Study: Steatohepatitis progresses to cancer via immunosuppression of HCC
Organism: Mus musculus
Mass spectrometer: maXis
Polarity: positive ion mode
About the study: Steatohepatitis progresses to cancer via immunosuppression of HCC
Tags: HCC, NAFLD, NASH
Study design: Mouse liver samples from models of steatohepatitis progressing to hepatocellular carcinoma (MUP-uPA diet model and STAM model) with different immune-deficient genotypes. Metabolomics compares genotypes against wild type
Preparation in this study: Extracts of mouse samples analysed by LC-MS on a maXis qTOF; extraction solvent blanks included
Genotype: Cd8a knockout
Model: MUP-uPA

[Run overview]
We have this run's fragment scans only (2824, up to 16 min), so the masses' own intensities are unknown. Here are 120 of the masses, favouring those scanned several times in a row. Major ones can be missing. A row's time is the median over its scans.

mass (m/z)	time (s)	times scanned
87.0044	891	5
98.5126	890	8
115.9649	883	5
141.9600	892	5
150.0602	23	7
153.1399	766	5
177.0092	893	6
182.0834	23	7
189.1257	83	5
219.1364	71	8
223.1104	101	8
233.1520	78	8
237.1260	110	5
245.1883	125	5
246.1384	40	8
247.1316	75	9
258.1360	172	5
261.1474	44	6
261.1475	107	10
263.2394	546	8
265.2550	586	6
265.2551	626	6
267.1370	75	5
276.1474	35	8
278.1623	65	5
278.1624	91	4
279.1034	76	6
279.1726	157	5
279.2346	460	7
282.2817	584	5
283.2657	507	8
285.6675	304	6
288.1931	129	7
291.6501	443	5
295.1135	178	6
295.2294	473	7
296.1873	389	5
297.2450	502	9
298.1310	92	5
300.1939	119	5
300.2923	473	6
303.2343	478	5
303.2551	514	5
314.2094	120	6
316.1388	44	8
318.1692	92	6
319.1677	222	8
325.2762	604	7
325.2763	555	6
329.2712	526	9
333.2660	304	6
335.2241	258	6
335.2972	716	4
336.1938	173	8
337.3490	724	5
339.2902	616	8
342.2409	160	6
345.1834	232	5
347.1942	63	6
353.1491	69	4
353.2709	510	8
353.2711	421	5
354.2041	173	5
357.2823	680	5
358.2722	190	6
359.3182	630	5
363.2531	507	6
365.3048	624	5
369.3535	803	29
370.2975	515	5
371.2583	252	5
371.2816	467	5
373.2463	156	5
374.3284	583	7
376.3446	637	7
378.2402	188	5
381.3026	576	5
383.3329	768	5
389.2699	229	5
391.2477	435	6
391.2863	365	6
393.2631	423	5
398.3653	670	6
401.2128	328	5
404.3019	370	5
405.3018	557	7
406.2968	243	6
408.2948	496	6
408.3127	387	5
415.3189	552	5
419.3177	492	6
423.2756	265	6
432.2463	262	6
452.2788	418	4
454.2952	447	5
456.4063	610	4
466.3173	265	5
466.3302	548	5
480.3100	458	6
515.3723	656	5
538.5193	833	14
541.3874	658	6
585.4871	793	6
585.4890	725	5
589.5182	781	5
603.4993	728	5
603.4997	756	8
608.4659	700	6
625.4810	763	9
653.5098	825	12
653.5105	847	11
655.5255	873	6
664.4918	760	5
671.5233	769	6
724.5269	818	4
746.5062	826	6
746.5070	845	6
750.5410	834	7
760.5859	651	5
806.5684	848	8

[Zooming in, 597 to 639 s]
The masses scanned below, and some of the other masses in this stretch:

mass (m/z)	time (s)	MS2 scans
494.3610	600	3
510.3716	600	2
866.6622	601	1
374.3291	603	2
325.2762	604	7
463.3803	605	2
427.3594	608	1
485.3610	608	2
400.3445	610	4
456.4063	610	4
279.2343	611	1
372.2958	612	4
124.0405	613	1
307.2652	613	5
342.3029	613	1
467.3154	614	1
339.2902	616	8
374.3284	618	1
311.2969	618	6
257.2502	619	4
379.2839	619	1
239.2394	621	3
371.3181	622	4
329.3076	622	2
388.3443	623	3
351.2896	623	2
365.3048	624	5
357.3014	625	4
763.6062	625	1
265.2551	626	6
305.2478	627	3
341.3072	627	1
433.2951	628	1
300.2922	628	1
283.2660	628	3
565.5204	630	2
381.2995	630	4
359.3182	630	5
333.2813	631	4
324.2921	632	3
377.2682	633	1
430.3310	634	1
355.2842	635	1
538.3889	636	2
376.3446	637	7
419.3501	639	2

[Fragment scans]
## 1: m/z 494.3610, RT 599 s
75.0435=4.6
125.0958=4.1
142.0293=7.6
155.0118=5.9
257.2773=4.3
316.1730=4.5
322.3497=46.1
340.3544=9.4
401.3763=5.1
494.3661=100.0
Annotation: Lipid LPE O-20:1 (C25H52NO6P, [M+H]+); chains and positions are not fixed. A better scan would help confirm this. Estimated probability 0.91.
Peaks:
- m/z 494.3661 C25H53NO6P+ (precursor)
- m/z 322.3497 C22H44N+
- m/z 155.0118 C3H8O5P+
- m/z 125.0958 C8H13O+
- m/z 75.0435 C3H7O2+

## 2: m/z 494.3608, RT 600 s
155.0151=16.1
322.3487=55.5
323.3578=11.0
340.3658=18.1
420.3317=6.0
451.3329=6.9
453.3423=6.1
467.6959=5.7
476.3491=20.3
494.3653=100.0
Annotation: A weak lead: LPE O-20:1, C25H52NO6P, [M+H]+. Estimated probability 0.58.
Peaks:
- m/z 494.3653 C25H53NO6P+ (precursor)
- m/z 476.3491 C25H51NO5P+ loss of H2O
- m/z 322.3487 C22H44N+

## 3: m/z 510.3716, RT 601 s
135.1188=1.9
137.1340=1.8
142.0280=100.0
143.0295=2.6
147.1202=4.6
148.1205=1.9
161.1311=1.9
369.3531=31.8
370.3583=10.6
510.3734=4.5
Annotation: [M+H]+ of C29H52NO4P; probably CC(C)CCCC(C)C1CCC2C3CC=C4CC(OP(=O)(O)OCCN)CCC4(C)C3CCC12C or a near isomer. Estimated probability 0.78. Likely class: Steroids and steroid derivatives.
Chance of each structure for C29H52NO4P [M+H]+:
- CC(C)CCCC(C)C1CCC2C3CC=C4CC(OP(=O)(O)OCCN)CCC4(C)C3CCC12C: 0.36
- something else: 0.64
Peaks:
- m/z 510.3734 C29H53NO4P+ (precursor)
- m/z 369.3531 C27H45+
- m/z 142.0280 C2H9NO4P+

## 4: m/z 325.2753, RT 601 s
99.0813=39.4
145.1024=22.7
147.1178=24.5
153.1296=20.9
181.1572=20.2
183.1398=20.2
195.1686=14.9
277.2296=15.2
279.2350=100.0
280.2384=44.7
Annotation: Ion formula probably C20H37O3+. Estimated probability 0.83.
Peaks:
- m/z 279.2350 C18H31O2+ loss of C2H6O
- m/z 183.1398 C11H19O2+
- m/z 153.1296 C10H17O+
- m/z 147.1178 C11H15+
- m/z 145.1024 C11H13+
- m/z 99.0813 C6H11O+

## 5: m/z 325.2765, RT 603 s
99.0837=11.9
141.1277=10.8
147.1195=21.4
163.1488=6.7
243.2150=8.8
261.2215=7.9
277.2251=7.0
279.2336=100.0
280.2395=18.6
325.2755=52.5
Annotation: A weak lead: FA 18:2;O ethyl ester, C20H36O3, [M+H]+. Estimated probability 0.53.
Peaks:
- m/z 325.2755 C20H37O3+ (precursor)
- m/z 279.2336 C18H31O2+ loss of C2H6O
- m/z 261.2215 C18H29O+
- m/z 163.1488 C12H19+
- m/z 141.1277 C9H17O+

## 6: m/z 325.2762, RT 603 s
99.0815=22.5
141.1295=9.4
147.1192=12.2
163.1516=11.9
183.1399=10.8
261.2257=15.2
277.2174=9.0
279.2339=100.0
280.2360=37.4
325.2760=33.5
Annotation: A weak lead: FA 18:2;O ethyl ester, C20H36O3, [M+H]+. Estimated probability 0.54.
Peaks:
- m/z 325.2760 C20H37O3+ (precursor)
- m/z 279.2339 C18H31O2+ loss of C2H6O
- m/z 277.2174 C18H29O2+
- m/z 261.2257 C18H29O+
- m/z 183.1399 C11H19O2+
- m/z 147.1192 C11H15+
- m/z 141.1295 C9H17O+
- m/z 99.0815 C6H11O+

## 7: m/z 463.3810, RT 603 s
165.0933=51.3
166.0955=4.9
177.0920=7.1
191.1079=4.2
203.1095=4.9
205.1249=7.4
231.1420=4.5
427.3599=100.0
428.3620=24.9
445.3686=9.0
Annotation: [M+H]+ of C29H50O4; a weak lead is Cc1c(C)c2c(c(C)c1O)CCC(C)(CCCC(C)CCCC(C)(O)CCCC(C)(C)O)O2 or something close to it. Estimated probability 0.51. Likely class: Prenol lipids.
Chance of each structure for C29H50O4 [M+H]+:
- Cc1c(C)c2c(c(C)c1O)CCC(C)(CCCC(C)CCCC(C)(O)CCCC(C)(C)O)O2: 0.37
- CC1=C(C)C(=O)C(CCC(C)(O)CCCC(C)CCCC(C)CCCC(C)(C)O)=C(C)C1=O: 0.10
- Cc1c(C)c2c(c(C)c1O)CCC(C)(CCCC(C)CC(O)CC(C)CCCC(C)(C)O)O2: 0.09
- Cc1c(C)c2c(c(C)c1O)CC(O)C(C)(CCCC(C)CCCC(C)CCCC(C)CO)O2 (in silico): 0.04
- something else: 0.40
Peaks:
- m/z 445.3686 C29H49O3+ loss of H2O
- m/z 427.3599 C29H47O2+ loss of 2 H2O
- m/z 205.1249 C13H17O2+
- m/z 203.1095 C13H15O2+
- m/z 191.1079 C12H15O2+
- m/z 177.0920 C11H13O2+
- m/z 165.0933 C10H13O2+

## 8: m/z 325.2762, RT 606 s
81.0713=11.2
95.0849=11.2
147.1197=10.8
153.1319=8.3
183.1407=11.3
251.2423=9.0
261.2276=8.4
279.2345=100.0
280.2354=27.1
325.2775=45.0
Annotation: A weak lead: FA 18:2;O ethyl ester, C20H36O3, [M+H]+. Estimated probability 0.53.
Peaks:
- m/z 325.2775 C20H37O3+ (precursor)
- m/z 279.2345 C18H31O2+ loss of C2H6O
- m/z 183.1407 C11H19O2+
- m/z 95.0849 C7H11+
- m/z 81.0713 C6H9+

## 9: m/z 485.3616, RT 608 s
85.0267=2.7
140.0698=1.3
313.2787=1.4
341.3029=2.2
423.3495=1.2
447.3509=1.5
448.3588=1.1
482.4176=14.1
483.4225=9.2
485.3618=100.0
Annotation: Elutes with scan 7, and the two masses fit one molecule, C29H50O4, as [M+H]+ there and [M+Na]+ here. The ion is then C29H50NaO4+.

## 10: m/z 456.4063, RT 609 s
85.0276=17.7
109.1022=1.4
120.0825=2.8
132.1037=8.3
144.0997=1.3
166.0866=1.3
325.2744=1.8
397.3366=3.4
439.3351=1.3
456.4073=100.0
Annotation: Ion formula probably C27H54NO4+. Estimated probability 0.78. Likely class: Fatty Acyls.
Peaks:
- m/z 456.4073 C27H54NO4+ (precursor)
- m/z 397.3366 C24H45O4+ loss of C3H9N
- m/z 325.2744 C20H37O3+
- m/z 166.0866 C9H12NO2+
- m/z 132.1037 C6H14NO2+
- m/z 120.0825 C8H10N+
- m/z 109.1022 C8H13+
- m/z 85.0276 C4H5O2+

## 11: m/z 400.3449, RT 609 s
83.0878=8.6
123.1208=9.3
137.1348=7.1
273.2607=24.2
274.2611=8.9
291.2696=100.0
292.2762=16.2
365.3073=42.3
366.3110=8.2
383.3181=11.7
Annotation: Likely the lipid MG 20:2 (C23H42O4, [M+NH4]+). Estimated probability 0.71.
Peaks:
- m/z 383.3181 C23H43O4+ loss of NH3
- m/z 365.3073 C23H41O3+ loss of H2O + NH3
- m/z 291.2696 C20H35O+
- m/z 273.2607 C20H33+
- m/z 137.1348 C10H17+

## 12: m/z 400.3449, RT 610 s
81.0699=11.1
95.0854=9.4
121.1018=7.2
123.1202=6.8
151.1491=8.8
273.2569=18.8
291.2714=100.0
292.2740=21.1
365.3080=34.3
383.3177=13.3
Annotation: Ion C23H46NO4+, likely [M+NH4]+ of C23H42O4; structure open. Estimated probability 0.94.
Peaks:
- m/z 383.3177 C23H43O4+ loss of NH3
- m/z 365.3080 C23H41O3+ loss of H2O + NH3
- m/z 291.2714 C20H35O+
- m/z 151.1491 C11H19+
- m/z 121.1018 C9H13+
- m/z 95.0854 C7H11+
- m/z 81.0699 C6H9+

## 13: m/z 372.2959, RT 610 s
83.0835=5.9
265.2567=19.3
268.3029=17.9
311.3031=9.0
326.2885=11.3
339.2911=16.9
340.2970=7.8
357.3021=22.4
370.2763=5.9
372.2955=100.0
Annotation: Composition C21H42NO2S+; not identified further. A better scan would help confirm this.

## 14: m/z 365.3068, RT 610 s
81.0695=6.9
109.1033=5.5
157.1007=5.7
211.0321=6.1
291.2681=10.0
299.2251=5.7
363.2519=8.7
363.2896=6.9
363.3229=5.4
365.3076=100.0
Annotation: Ion formula probably C23H41O3+.

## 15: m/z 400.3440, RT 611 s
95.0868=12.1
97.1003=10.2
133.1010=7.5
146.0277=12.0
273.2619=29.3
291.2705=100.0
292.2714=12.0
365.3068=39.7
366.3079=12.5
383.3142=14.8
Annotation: Ion C23H46NO4+, likely [M+NH4]+ of C23H42O4; structure open. Estimated probability 0.94.
Peaks:
- m/z 365.3068 C23H41O3+ loss of H2O + NH3
- m/z 291.2705 C20H35O+
- m/z 273.2619 C20H33+
- m/z 133.1010 C10H13+
- m/z 95.0868 C7H11+

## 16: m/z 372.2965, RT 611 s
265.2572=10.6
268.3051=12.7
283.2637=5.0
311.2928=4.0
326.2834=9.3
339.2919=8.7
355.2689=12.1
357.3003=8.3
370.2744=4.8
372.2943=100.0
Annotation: Composition C21H42NO2S+; not identified further. A better scan would help confirm this.

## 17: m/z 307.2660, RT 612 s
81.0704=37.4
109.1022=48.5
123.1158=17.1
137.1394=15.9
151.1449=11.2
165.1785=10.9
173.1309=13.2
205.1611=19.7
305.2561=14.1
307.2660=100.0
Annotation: Ion formula probably C20H35O2+.

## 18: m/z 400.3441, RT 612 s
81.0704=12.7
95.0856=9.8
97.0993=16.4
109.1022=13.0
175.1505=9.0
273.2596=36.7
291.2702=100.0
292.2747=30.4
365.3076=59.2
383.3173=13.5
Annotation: Ion C23H46NO4+, likely [M+NH4]+ of C23H42O4; structure open. Estimated probability 0.93.
Peaks:
- m/z 383.3173 C23H43O4+ loss of NH3
- m/z 365.3076 C23H41O3+ loss of H2O + NH3
- m/z 291.2702 C20H35O+
- m/z 273.2596 C20H33+
- m/z 175.1505 C13H19+
- m/z 109.1022 C8H13+
- m/z 95.0856 C7H11+
- m/z 81.0704 C6H9+

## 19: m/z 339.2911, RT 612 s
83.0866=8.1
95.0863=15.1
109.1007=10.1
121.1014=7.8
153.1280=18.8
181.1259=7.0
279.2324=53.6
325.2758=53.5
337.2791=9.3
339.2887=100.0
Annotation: Ion formula probably C21H39O3+. Estimated probability 0.82.
Peaks:
- m/z 339.2887 C21H39O3+ (precursor)
- m/z 325.2758 C20H37O3+ loss of CH2
- m/z 279.2324 C18H31O2+ loss of C3H8O
- m/z 153.1280 C10H17O+
- m/z 121.1014 C9H13+
- m/z 109.1007 C8H13+
- m/z 95.0863 C7H11+
- m/z 83.0866 C6H11+

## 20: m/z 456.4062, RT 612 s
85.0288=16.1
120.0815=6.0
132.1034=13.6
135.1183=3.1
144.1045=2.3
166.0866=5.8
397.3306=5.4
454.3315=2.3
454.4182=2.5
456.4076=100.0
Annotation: Ion formula probably C27H54NO4+. Estimated probability 0.80. Likely class: Fatty Acyls.
Peaks:
- m/z 456.4076 C27H54NO4+ (precursor)
- m/z 397.3306 C24H45O4+ loss of C3H9N
- m/z 166.0866 C9H12NO2+
- m/z 144.1045 C7H14NO2+
- m/z 135.1183 C10H15+
- m/z 132.1034 C6H14NO2+
- m/z 120.0815 C8H10N+
- m/z 85.0288 C4H5O2+

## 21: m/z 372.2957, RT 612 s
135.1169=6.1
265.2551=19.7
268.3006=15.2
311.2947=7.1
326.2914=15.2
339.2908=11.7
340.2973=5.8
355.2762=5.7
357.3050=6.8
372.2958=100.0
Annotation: Composition C21H42NO2S+; not identified further. A better scan would help confirm this.

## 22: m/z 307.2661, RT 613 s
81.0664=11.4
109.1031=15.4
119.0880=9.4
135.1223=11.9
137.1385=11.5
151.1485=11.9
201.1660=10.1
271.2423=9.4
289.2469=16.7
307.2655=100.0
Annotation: Ion formula probably C20H35O2+.

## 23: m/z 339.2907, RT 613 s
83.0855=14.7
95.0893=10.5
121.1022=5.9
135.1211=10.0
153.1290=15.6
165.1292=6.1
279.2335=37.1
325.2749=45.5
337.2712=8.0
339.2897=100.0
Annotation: Ion formula probably C21H39O3+. Estimated probability 0.80.
Peaks:
- m/z 339.2897 C21H39O3+ (precursor)
- m/z 325.2749 C20H37O3+ loss of CH2
- m/z 279.2335 C18H31O2+ loss of C3H8O
- m/z 165.1292 C11H17O+
- m/z 153.1290 C10H17O+
- m/z 121.1022 C9H13+
- m/z 83.0855 C6H11+

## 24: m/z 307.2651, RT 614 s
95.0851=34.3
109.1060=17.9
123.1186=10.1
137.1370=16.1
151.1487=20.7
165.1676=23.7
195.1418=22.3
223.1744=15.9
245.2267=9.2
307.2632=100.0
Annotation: Fragments with one fitting formula: 123.1186 C9H15+.

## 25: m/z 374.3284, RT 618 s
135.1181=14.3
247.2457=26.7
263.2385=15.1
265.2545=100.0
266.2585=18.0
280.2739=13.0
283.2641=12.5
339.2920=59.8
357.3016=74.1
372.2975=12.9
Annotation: Lipid MG 18:1 (C21H40O4, [M+NH4]+); chains and positions are not fixed. Estimated probability 0.91.
Peaks:
- m/z 357.3016 C21H41O4+ loss of NH3
- m/z 339.2920 C21H39O3+ loss of H2O + NH3
- m/z 283.2641 C18H35O2+ loss of C3H9NO2
- m/z 265.2545 C18H33O+
- m/z 263.2385 C18H31O+
- m/z 247.2457 C18H31+
- m/z 135.1181 C10H15+

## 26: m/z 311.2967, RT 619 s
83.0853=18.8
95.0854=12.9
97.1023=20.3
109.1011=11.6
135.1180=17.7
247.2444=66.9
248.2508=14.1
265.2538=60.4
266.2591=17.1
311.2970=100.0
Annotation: Ion C20H39O2+, likely [M+H]+ of C20H38O2; structure open. Estimated probability 0.96. Likely class: Fatty Acyls.
Peaks:
- m/z 311.2970 C20H39O2+ (precursor)
- m/z 265.2538 C18H33O+ loss of C2H6O
- m/z 247.2444 C18H31+
- m/z 135.1180 C10H15+
- m/z 109.1011 C8H13+
- m/z 97.1023 C7H13+
- m/z 95.0854 C7H11+
- m/z 83.0853 C6H11+

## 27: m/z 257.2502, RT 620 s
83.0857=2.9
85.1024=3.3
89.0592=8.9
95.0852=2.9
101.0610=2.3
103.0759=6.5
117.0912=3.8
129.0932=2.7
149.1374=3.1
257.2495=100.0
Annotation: Composition C16H33O2+; not identified further. Estimated probability 0.96. Likely class: Fatty Acyls.
Chance of each structure for C16H32O2 [M+H]+:
- Methyl pentadecanoate, CCCCCCCCCCCCCCC(=O)OC: 0.25
- something else: 0.75
Peaks:
- m/z 257.2495 C16H33O2+ (precursor)
- m/z 129.0932 C7H13O2+
- m/z 117.0912 C6H13O2+
- m/z 103.0759 C5H11O2+
- m/z 101.0610 C5H9O2+
- m/z 95.0852 C7H11+
- m/z 85.1024 C6H13+
- m/z 83.0857 C6H11+

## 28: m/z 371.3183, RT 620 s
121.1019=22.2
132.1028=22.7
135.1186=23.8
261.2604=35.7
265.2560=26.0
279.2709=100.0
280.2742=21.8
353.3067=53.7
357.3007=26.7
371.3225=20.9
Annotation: Composition C22H43O4+; not identified further. Estimated probability 1.00. Likely class: Glycerolipids.
Peaks:
- m/z 371.3225 C22H43O4+ (precursor)
- m/z 357.3007 C21H41O4+ loss of CH2
- m/z 353.3067 C22H41O3+ loss of H2O
- m/z 279.2709 C19H35O+ loss of C3H8O3
- m/z 265.2560 C18H33O+
- m/z 261.2604 C19H33+
- m/z 135.1186 C10H15+
- m/z 121.1019 C9H13+

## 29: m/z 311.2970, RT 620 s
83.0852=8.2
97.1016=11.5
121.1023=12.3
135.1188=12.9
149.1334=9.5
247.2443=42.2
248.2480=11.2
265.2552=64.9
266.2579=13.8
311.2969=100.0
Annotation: C20H38O2, seen as [M+H]+: FA 18:1 ethyl ester. (fatty acid ester).
Peaks:
- m/z 311.2969 C20H39O2+ (precursor)
- m/z 265.2552 C18H33O+ loss of C2H6O
- m/z 247.2443 C18H31+
- m/z 149.1334 C11H17+
- m/z 135.1188 C10H15+
- m/z 121.1023 C9H13+
- m/z 97.1016 C7H13+
- m/z 83.0852 C6H11+

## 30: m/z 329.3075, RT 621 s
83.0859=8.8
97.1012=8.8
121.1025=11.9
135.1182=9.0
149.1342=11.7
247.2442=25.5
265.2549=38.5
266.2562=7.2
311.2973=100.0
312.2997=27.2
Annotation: Ion C20H41O3+, likely [M+H]+ of C20H40O3; structure open. Estimated probability 1.00. Likely class: Fatty Acyls.
Chance of each structure for C20H40O3 [M+H]+:
- ethyl 12-hydroxyoctadecanoate, CCCCCCC(O)CCCCCCCCCCC(=O)OCC: 0.09
- ethyl 10-hydroxyoctadecanoate, CCCCCCCCC(O)CCCCCCCCC(=O)OCC: 0.07
- ethyl 9-hydroxyoctadecanoate, CCCCCCCCCC(O)CCCCCCCC(=O)OCC: 0.06
- something else: 0.78
Peaks:
- m/z 311.2973 C20H39O2+ loss of H2O
- m/z 265.2549 C18H33O+
- m/z 247.2442 C18H31+
- m/z 149.1342 C11H17+
- m/z 135.1182 C10H15+
- m/z 121.1025 C9H13+
- m/z 97.1012 C7H13+
- m/z 83.0859 C6H11+

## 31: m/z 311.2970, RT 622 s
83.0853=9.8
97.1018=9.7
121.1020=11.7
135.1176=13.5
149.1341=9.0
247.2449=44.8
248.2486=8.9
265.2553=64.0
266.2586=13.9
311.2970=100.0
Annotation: FA 18:1 ethyl ester, C20H38O2, [M+H]+ (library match). Class: fatty acid ester.
Peaks:
- m/z 311.2970 C20H39O2+ (precursor)
- m/z 265.2553 C18H33O+ loss of C2H6O
- m/z 247.2449 C18H31+
- m/z 149.1341 C11H17+
- m/z 135.1176 C10H15+
- m/z 121.1020 C9H13+
- m/z 97.1018 C7H13+
- m/z 83.0853 C6H11+

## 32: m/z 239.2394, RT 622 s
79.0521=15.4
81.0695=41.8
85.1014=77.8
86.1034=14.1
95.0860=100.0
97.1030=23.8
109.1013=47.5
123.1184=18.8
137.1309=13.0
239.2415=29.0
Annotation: Composition C16H31O+; not identified further. Estimated probability 1.00. Likely class: Fatty Acyls.
Peaks:
- m/z 239.2415 C16H31O+ (precursor)
- m/z 123.1184 C9H15+
- m/z 109.1013 C8H13+
- m/z 97.1030 C7H13+
- m/z 95.0860 C7H11+
- m/z 85.1014 C6H13+
- m/z 81.0695 C6H9+

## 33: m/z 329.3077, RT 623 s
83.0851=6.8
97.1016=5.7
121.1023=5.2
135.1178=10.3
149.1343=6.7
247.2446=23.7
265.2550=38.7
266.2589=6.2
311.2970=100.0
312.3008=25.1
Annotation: Level 3: related to the [M+H]+ ion of Methyl 12-hydroxyoctadecanoate, CCCCCCC(O)CCCCCCCCCCC(=O)OC, with +CH2 (+14.0157 Da). Formula C20H40O3, [M+H]+. Suggests one more CH2 (methylated form or homolog). The link is tentative.
Peaks:
- m/z 311.2970 C20H39O2+ loss of H2O
- m/z 265.2550 C18H33O+
- m/z 247.2446 C18H31+
- m/z 149.1343 C11H17+
- m/z 135.1178 C10H15+
- m/z 121.1023 C9H13+
- m/z 97.1016 C7H13+
- m/z 83.0851 C6H11+

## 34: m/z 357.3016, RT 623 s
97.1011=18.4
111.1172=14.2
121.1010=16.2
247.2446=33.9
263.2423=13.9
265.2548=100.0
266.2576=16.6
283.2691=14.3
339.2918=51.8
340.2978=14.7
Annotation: [M+H]+ of C21H40O4. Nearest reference: MG 18:1; the fit is partial. Double-bond position and branching are not determined. Compound class: monoacylglycerol.
Peaks:
- m/z 339.2918 C21H39O3+ loss of H2O
- m/z 265.2548 C18H33O+ loss of C3H8O3
- m/z 247.2446 C18H31+
- m/z 121.1010 C9H13+
- m/z 111.1172 C8H15+
- m/z 97.1011 C7H13+

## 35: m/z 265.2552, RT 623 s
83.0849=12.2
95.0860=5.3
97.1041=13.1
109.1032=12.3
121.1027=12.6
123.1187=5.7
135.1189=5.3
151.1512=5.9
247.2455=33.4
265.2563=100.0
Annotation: Composition C18H33O+; not identified further. May be an in-source fragment. Estimated probability 0.99.
Peaks:
- m/z 265.2563 C18H33O+ (precursor)
- m/z 247.2455 C18H31+ loss of H2O
- m/z 135.1189 C10H15+
- m/z 123.1187 C9H15+
- m/z 121.1027 C9H13+
- m/z 109.1032 C8H13+
- m/z 95.0860 C7H11+
- m/z 83.0849 C6H11+

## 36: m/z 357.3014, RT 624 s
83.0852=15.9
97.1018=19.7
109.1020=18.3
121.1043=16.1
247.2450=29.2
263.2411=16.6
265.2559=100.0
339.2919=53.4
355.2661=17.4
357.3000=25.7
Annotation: [M+H]+ of C21H40O4. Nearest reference: MG 18:1; the fit is partial. (monoacylglycerol).
Peaks:
- m/z 357.3000 C21H41O4+ (precursor)
- m/z 339.2919 C21H39O3+ loss of H2O
- m/z 265.2559 C18H33O+ loss of C3H8O3
- m/z 247.2450 C18H31+
- m/z 109.1020 C8H13+
- m/z 97.1018 C7H13+
- m/z 83.0852 C6H11+

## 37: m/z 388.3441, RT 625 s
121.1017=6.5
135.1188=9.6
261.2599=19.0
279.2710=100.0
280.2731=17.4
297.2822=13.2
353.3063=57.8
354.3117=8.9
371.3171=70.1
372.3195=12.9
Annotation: A weak lead: MG 19:1, C22H42O4, [M+NH4]+. Estimated probability 0.86.
Peaks:
- m/z 371.3171 C22H43O4+ loss of NH3
- m/z 353.3063 C22H41O3+ loss of H2O + NH3
- m/z 297.2822 C19H37O2+ loss of C3H9NO2
- m/z 279.2710 C19H35O+
- m/z 261.2599 C19H33+
- m/z 135.1188 C10H15+
- m/z 121.1017 C9H13+

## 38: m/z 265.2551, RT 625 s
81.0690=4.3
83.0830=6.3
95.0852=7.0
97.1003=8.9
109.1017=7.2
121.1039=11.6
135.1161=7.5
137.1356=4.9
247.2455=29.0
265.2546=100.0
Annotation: Composition C18H33O+; not identified further. May be an in-source fragment. Estimated probability 0.98.
Peaks:
- m/z 265.2546 C18H33O+ (precursor)
- m/z 247.2455 C18H31+ loss of H2O
- m/z 109.1017 C8H13+
- m/z 95.0852 C7H11+
- m/z 81.0690 C6H9+

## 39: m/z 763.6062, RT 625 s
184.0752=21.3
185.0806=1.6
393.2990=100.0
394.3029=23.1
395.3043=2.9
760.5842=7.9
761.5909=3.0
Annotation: Appears at about the same time as scan 37, and the two masses fit one molecule, C22H42O4, as [M+NH4]+ there and [2M+Na]+ here. That would make the ion C44H84NaO8+.
Peaks:
- m/z 393.2990 C22H42NaO4+

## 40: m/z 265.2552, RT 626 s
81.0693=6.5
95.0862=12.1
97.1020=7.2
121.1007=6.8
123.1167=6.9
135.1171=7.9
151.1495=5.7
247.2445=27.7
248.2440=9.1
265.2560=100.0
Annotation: Composition C18H33O+; not identified further. Estimated probability 1.00. Likely class: Fatty Acyls. May be an in-source fragment.
Peaks:
- m/z 265.2560 C18H33O+ (precursor)
- m/z 247.2445 C18H31+ loss of H2O
- m/z 151.1495 C11H19+
- m/z 135.1171 C10H15+
- m/z 123.1167 C9H15+
- m/z 121.1007 C9H13+
- m/z 97.1020 C7H13+
- m/z 95.0862 C7H11+
- m/z 81.0693 C6H9+

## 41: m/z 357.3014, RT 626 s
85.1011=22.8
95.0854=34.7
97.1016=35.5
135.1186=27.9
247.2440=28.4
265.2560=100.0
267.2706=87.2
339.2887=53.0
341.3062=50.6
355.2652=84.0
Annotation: Composition C21H41O4+; not identified further. Estimated probability 0.99.
Peaks:
- m/z 339.2887 C21H39O3+ loss of H2O
- m/z 267.2706 C18H35O+ loss of C3H6O3
- m/z 265.2560 C18H33O+ loss of C3H8O3
- m/z 247.2440 C18H31+
- m/z 135.1186 C10H15+
- m/z 97.1016 C7H13+
- m/z 95.0854 C7H11+
- m/z 85.1011 C6H13+

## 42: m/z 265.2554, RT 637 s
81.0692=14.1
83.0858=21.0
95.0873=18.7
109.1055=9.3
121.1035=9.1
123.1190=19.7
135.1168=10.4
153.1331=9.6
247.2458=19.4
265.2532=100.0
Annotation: Composition C18H33O+; not identified further. Estimated probability 0.97.
Peaks:
- m/z 265.2532 C18H33O+ (precursor)
- m/z 247.2458 C18H31+ loss of H2O
- m/z 135.1168 C10H15+
- m/z 123.1190 C9H15+
- m/z 121.1035 C9H13+
- m/z 95.0873 C7H11+
- m/z 83.0858 C6H11+
- m/z 81.0692 C6H9+

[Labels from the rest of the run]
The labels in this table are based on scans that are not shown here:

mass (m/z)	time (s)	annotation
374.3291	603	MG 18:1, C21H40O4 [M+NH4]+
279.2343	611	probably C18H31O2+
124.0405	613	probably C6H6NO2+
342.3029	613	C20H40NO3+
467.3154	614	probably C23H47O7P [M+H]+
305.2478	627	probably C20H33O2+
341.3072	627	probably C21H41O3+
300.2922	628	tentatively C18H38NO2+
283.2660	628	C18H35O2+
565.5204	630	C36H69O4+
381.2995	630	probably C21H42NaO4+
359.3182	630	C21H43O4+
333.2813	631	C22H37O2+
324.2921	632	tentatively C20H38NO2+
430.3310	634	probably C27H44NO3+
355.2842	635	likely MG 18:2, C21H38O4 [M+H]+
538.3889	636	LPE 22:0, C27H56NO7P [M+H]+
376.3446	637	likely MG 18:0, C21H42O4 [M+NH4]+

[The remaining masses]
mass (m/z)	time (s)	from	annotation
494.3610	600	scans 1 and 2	likely LPE O-20:1, C25H52NO6P [M+H]+
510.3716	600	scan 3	likely CC(C)CCCC(C)C1CCC2C3CC=C4CC(OP(=O)(O)OCCN)CCC4(C)C3CCC12C or an isomer, C29H52NO4P [M+H]+
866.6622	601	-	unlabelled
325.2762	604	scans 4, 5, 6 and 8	tentatively FA 18:2;O ethyl ester, C20H36O3 [M+H]+
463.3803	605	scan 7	tentatively Cc1c(C)c2c(c(C)c1O)CCC(C)(CCCC(C)CCCC(C)(O)CCCC(C)(C)O)O2 or an isomer, C29H50O4 [M+H]+
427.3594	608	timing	probably [M+H-2H2O]+ of the molecule that gives 463.3803 (C29H50O4)
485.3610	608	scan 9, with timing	probably [M+Na]+ of the molecule that gives 463.3803 (C29H50O4)
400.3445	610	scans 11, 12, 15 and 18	likely MG 20:2, C23H42O4 [M+NH4]+
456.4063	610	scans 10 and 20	tentatively C27H54NO4+
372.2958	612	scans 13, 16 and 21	probably C21H42NO2S+
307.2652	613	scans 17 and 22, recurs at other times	tentatively C20H35O2+ (perhaps background, or a peak's tail)
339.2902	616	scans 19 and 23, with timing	probably [M+H-H2O]+ of the molecule that gives 374.3284 (MG 18:1)
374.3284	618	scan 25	MG 18:1, C21H40O4 [M+NH4]+
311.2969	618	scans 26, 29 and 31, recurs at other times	putatively FA 18:1 ethyl ester, C20H38O2 [M+H]+ (perhaps background, or a peak's tail)
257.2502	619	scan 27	C16H33O2+
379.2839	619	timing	probably [M+Na]+ of the molecule that gives 374.3284 (MG 18:1)
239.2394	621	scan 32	C16H31O+
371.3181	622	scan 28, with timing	probably [M+H]+ of the molecule that gives 388.3443 (tentatively MG 19:1)
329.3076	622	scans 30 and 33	probably C20H40O3 [M+H]+
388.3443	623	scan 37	tentatively MG 19:1, C22H42O4 [M+NH4]+
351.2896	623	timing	probably [M+Na]+ of the molecule that gives 329.3076 (C20H40O3)
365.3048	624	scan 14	tentatively C23H41O3+
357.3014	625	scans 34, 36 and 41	tentatively MG 18:1 or an isomer, C21H40O4 [M+H]+
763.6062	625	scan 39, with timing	probably [2M+Na]+ of the molecule that gives 388.3443 (tentatively MG 19:1)
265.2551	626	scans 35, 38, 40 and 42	C18H33O+
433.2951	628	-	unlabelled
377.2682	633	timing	probably [M+Na]+ of the molecule that gives 355.2842 (likely MG 18:2)
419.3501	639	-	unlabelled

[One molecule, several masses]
- At 605 s, 3 masses probably come from one molecule, tentatively Cc1c(C)c2c(c(C)c1O)CCC(C)(CCCC(C)CCCC(C)(O)CCCC(C)(C)O)O2 or an isomer (C29H50O4): 463.3803 [M+H]+, 485.3610 [M+Na]+ and 427.3594 [M+H-2H2O]+.
- At 618 s, 3 masses probably come from one molecule, MG 18:1 (C21H40O4): 374.3284 [M+NH4]+, 379.2839 [M+Na]+ and 339.2902 [M+H-H2O]+.
- At 622 s, 2 masses probably come from one molecule, C20H40O3: 329.3076 [M+H]+ and 351.2896 [M+Na]+.
- At 623 s, 3 masses probably come from one molecule, tentatively MG 19:1 (C22H42O4): 388.3443 [M+NH4]+, 371.3181 [M+H]+ and 763.6062 [2M+Na]+.
- At 635 s, 2 masses probably come from one molecule, likely MG 18:2 (C21H38O4): 355.2842 [M+H]+ and 377.2682 [M+Na]+.